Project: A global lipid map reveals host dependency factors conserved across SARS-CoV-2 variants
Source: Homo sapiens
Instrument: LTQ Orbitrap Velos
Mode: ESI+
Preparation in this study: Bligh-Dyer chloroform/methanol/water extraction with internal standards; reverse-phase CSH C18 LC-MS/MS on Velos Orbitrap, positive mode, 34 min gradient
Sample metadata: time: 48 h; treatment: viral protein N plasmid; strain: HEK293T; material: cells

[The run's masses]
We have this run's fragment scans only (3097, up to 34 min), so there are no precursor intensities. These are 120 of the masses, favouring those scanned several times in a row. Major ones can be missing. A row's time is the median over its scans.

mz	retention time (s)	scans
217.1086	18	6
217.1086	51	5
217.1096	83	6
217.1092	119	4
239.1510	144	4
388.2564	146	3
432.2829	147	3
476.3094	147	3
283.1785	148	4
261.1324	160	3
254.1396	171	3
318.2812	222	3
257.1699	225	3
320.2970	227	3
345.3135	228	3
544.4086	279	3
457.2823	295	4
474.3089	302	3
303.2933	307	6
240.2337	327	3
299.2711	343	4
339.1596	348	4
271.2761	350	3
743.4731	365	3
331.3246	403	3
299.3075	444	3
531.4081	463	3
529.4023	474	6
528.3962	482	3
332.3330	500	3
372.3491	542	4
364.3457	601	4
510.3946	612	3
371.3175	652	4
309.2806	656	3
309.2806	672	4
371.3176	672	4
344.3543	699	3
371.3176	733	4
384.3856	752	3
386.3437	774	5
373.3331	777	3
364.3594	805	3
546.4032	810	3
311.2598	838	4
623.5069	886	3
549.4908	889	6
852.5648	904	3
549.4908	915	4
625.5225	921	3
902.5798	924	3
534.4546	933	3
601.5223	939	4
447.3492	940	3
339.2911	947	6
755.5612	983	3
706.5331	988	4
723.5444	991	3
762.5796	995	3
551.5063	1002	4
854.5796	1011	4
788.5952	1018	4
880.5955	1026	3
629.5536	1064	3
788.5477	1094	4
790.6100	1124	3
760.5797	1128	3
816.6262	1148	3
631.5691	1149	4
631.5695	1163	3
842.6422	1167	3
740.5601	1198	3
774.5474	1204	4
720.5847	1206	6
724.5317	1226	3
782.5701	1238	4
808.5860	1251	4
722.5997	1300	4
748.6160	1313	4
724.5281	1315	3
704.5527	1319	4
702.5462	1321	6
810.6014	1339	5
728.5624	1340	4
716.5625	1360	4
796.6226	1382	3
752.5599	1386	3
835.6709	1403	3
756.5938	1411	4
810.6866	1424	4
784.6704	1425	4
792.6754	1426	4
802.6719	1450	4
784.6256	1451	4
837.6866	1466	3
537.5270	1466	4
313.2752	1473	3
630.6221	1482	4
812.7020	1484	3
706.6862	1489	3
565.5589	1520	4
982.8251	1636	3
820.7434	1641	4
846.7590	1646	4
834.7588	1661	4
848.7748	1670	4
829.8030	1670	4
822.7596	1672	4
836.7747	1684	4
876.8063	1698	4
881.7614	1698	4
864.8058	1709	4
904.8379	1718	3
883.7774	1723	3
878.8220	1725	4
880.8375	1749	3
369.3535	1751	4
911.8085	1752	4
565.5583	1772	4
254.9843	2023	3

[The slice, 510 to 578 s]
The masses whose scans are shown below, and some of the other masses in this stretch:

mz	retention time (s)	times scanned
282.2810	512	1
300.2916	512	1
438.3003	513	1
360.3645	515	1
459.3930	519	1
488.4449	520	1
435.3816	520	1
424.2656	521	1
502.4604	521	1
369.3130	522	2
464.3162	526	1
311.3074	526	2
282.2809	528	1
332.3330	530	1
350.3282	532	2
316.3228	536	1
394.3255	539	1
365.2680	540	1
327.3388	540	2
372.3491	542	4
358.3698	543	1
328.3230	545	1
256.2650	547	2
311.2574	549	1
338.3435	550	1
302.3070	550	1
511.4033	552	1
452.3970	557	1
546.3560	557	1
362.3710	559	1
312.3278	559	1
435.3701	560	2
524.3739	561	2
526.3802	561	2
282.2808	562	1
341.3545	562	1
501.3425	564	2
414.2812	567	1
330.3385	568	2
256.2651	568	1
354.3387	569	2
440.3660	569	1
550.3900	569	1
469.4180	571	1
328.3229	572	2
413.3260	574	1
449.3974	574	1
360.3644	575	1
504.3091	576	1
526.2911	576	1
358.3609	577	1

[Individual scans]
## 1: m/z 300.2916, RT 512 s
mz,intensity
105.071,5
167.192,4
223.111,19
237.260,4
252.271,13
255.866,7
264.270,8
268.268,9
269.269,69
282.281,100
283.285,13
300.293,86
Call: C18H38NO2+; most likely C18H37NO2 as [M+H]+. No structure assigned.
Peaks:
  300.293: precursor
  282.281: C18H36NO+ (loss of H2O)
  264.270: C18H34N+ (loss of 2 H2O)
  252.271: C17H34N+ (loss of CH4O2)
  237.260: C17H33+ (loss of CH5NO2)
  105.071: C8H9+

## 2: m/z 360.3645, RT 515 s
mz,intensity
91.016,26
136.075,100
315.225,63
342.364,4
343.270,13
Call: Composition C25H46N+; not identified further. This scan alone may not settle the call. Some main peaks are unassigned, so the spectrum may be mixed.

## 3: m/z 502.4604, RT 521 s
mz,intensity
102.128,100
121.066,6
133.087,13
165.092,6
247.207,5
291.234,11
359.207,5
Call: Small ions: 165.092 C10H13O2+, 133.087 C6H13O3+, 121.066 C8H9O+, 102.128 C6H16N+. No confident formula. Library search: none.

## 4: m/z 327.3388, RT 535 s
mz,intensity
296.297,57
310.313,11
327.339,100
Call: C20H43N2O+; most likely C20H42N2O as [M+H]+. No structure assigned.
Peaks:
  327.339: precursor
  310.313: C20H40NO+ (loss of NH3)
  296.297: C19H38NO+ (loss of CH5N)
Candidates for C20H42N2O [M+H]+, with the chance of each:
  0.29 N-[3-(methylamino)propyl]hexadecanamide, CCCCCCCCCCCCCCCC(=O)NCCCNC
  0.71 other

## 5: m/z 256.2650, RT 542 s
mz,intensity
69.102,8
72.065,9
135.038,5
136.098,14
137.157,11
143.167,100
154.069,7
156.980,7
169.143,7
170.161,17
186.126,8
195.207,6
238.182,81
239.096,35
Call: Composition C16H34NO+; not identified further. Some main peaks are unassigned, so the spectrum may be mixed.

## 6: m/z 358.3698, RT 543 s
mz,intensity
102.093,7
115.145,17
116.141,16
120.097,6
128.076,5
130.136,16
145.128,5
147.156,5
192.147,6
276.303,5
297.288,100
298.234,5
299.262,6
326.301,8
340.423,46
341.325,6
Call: Ion formula probably C22H48NO2+.

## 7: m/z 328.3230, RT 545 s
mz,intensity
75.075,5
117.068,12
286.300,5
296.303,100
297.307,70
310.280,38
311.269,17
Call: Ion formula probably C20H42NO2+. Some main peaks are unassigned, so the spectrum may be mixed.

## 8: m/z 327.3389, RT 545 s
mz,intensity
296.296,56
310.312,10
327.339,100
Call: C20H43N2O+; most likely C20H42N2O as [M+H]+. No structure assigned.
Peaks:
  327.339: precursor
  310.312: C20H40NO+ (loss of NH3)
  296.296: C19H38NO+ (loss of CH5N)
Candidates for C20H42N2O [M+H]+, with the chance of each:
  0.29 N-[3-(methylamino)propyl]hexadecanamide, CCCCCCCCCCCCCCCC(=O)NCCCNC
  0.71 other

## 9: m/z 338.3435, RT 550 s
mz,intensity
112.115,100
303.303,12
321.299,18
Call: Ion formula probably C22H44NO+. This scan alone may not settle the call. Some main peaks are unassigned, so the spectrum may be mixed.

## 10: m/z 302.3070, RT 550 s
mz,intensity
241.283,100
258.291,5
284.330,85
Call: Composition C18H40NO2+; not identified further. Some main peaks are unassigned, so the spectrum may be mixed.

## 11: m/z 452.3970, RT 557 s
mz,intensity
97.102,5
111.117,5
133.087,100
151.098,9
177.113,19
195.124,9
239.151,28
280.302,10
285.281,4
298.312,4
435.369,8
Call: C24H54NO6+; most likely C24H50O6 as [M+NH4]+. No structure assigned. Class: Organooxygen compounds.
Peaks:
  239.151: C10H23O6+
  195.124: C8H19O5+
  151.098: C6H15O4+
  111.117: C8H15+
  97.102: C7H13+
Candidates for C24H50O6 [M+NH4]+, with the chance of each:
  0.55 CCCCCCCCCCCCCCOCCOCCOCCOCCOCCO
  0.45 other

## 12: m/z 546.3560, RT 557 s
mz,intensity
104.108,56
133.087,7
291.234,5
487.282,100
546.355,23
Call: Likely the lipid LPC 18:0 (C26H54NO7P, [M+Na]+).
Peaks:
  546.355: precursor
  487.282: C23H45NaO7P+ (loss of C3H9N)
  291.234: C19H31O2+
  104.108: C5H14NO+

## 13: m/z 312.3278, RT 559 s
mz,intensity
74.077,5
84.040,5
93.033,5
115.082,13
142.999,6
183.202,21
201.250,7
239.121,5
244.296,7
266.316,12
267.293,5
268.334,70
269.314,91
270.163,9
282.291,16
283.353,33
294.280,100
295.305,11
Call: Ion formula probably C20H42NO+. This scan alone may not settle the call. Some main peaks are unassigned, so the spectrum may be mixed.

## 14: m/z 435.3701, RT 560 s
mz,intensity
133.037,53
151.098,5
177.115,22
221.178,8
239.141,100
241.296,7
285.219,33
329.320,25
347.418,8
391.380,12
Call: Comes out with scan 11, and the two masses fit one molecule, C24H50O6, as [M+NH4]+ there and [M+H]+ here. The ion is then C24H51O6+.

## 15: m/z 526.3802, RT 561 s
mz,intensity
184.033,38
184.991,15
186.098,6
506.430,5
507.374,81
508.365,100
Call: Ion formula probably C26H55NO7P+. The selected precursor is its M+2 isotope peak.

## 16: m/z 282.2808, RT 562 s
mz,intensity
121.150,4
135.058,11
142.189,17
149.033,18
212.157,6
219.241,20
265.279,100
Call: Composition C18H36NO+; not identified further.

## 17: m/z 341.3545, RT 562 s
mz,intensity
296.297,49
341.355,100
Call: Likely N-[3-(dimethylamino)propyl]hexadecanamide, CCCCCCCCCCCCCCCC(=O)NCCCN(C)C or a close isomer (C21H44N2O, [M+H]+). Class: Fatty Acyls.
Peaks:
  341.355: precursor
  296.297: C19H38NO+ (loss of C2H7N)

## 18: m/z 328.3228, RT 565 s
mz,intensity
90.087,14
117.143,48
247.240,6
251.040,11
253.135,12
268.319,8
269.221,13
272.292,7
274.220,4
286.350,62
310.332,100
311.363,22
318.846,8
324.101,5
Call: Ion formula probably C20H42NO2+. Some main peaks are unassigned, so the spectrum may be mixed.

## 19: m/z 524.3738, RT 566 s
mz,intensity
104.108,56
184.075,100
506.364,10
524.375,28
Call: Comes out with scan 12, and together they fit one molecule, C26H54NO7P, as [M+Na]+ there and [M+H]+ here. Level 3: LPC 18:0 | C26H54NO7P | [M+H]+.
Peaks:
  524.375: precursor
  506.364: C26H53NO6P+ (loss of H2O)
  184.075: C5H15NO4P+
  104.108: C5H14NO+

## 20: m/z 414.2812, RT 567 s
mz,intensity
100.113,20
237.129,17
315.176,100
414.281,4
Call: C29H36NO+; most likely C29H35NO as [M+H]+. No structure assigned.
Peaks:
  414.281: precursor
  315.176: C23H23O+ (loss of C6H13N)
  237.129: C17H17O+
  100.113: C6H14N+

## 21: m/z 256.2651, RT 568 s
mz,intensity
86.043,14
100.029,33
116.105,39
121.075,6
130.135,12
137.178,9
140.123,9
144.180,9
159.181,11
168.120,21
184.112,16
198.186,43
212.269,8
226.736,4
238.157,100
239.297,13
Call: Ion formula probably C16H34NO+. This scan alone may not settle the call. Some main peaks are unassigned, so the spectrum may be mixed.

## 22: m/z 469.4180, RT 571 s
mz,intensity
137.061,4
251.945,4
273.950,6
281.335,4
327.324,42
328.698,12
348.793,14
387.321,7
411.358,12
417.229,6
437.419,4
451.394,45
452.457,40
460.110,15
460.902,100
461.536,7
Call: Composition C31H53N2O+; not identified further. This scan alone may not settle the call. Some main peaks are unassigned, so the spectrum may be mixed.

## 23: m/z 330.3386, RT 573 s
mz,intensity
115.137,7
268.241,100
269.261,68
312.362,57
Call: Ion formula probably C20H44NO2+. This scan alone may not settle the call. Some main peaks are unassigned, so the spectrum may be mixed.

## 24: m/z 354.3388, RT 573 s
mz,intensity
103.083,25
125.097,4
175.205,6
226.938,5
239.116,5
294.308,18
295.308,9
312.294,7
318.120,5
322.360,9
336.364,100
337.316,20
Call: Ion formula probably C22H44NO2+. This scan alone may not settle the call. Some main peaks are unassigned, so the spectrum may be mixed.

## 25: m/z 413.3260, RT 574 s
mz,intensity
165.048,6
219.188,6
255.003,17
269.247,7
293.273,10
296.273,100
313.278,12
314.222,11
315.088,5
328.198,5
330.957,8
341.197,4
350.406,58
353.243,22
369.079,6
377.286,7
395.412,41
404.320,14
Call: Composition C22H46NaO5+; not identified further. Another ion of the same compound would help confirm this. Some main peaks are unassigned, so the spectrum may be mixed.

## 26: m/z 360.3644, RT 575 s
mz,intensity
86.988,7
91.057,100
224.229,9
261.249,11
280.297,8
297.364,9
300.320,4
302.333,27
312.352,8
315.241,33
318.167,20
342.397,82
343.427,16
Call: Ion formula probably C25H46N+. This scan alone may not settle the call. Some main peaks are unassigned, so the spectrum may be mixed.

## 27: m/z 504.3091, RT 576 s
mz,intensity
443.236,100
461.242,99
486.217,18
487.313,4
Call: Ion formula probably C23H48NNaO7P+. This scan alone may not settle the call. Some main peaks are unassigned, so the spectrum may be mixed.

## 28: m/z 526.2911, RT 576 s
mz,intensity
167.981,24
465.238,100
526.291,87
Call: Tentative formulas, best first: C27H41N3NaO6+, score 0.13. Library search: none.

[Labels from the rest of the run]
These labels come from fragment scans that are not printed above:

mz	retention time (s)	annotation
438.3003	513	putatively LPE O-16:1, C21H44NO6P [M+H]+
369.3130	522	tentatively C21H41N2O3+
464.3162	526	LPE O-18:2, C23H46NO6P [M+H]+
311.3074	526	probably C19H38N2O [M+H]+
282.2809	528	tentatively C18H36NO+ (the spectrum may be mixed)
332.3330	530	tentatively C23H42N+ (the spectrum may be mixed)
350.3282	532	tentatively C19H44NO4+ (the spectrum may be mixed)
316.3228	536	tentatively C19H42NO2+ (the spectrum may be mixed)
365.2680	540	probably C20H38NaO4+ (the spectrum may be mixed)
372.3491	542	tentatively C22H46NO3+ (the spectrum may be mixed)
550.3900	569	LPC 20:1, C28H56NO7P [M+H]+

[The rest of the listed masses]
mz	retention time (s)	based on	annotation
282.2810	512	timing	probably [M+H-H2O]+ of the molecule that gives 300.2916 (C18H37NO2)
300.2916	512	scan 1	probably C18H37NO2 [M+H]+
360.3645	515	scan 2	probably C25H46N+ (the spectrum may be mixed)
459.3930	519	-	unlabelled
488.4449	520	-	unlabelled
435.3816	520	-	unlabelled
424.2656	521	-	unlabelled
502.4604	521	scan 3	unlabelled
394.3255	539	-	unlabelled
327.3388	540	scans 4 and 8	probably C20H42N2O [M+H]+
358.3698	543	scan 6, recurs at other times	tentatively C22H48NO2+ (perhaps background, or a peak's tail)
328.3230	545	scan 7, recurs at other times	tentatively C20H42NO2+ (the spectrum may be mixed) (perhaps background, or a peak's tail)
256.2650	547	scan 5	probably C16H34NO+ (the spectrum may be mixed)
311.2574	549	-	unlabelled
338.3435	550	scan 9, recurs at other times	tentatively C22H44NO+ (the spectrum may be mixed) (perhaps background, or a peak's tail)
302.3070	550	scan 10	probably C18H40NO2+ (the spectrum may be mixed)
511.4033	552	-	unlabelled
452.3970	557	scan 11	probably C24H50O6 [M+NH4]+
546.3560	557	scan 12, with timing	probably [M+Na]+ of the molecule that gives 524.3739 (LPC 18:0)
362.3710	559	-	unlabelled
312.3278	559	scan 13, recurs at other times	tentatively C20H42NO+ (the spectrum may be mixed) (perhaps background, or a peak's tail)
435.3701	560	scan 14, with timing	probably [M+H]+ of the molecule that gives 452.3970 (C24H50O6)
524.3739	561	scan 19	LPC 18:0, C26H54NO7P [M+H]+
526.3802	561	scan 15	perhaps an isotope peak of C26H55NO7P+
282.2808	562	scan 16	C18H36NO+
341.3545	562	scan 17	likely N-[3-(dimethylamino)propyl]hexadecanamide or an isomer, C21H44N2O [M+H]+, usually a lab contaminant
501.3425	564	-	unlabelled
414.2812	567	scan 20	probably C29H35NO [M+H]+
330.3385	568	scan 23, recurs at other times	tentatively C20H44NO2+ (the spectrum may be mixed) (perhaps background, or a peak's tail)
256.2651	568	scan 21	tentatively C16H34NO+ (the spectrum may be mixed)
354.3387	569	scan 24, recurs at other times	tentatively C22H44NO2+ (the spectrum may be mixed) (perhaps background, or a peak's tail)
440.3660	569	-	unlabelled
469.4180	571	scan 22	probably C31H53N2O+ (the spectrum may be mixed)
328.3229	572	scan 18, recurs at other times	tentatively C20H42NO2+ (the spectrum may be mixed) (perhaps background, or a peak's tail)
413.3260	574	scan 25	probably C22H46NaO5+ (the spectrum may be mixed)
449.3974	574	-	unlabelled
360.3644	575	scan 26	tentatively C25H46N+ (the spectrum may be mixed)
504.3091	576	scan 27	tentatively C23H48NNaO7P+ (the spectrum may be mixed)
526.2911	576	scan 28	unlabelled
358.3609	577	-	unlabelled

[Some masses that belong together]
- At 512 s, 2 masses probably come from one molecule, C18H37NO2: 300.2916 [M+H]+ and 282.2810 [M+H-H2O]+.
- At 557 s, 2 masses probably come from one molecule, C24H50O6: 452.3970 [M+NH4]+ and 435.3701 [M+H]+.
- At 561 s, 2 masses probably come from one molecule, LPC 18:0 (C26H54NO7P): 524.3739 [M+H]+ and 546.3560 [M+Na]+.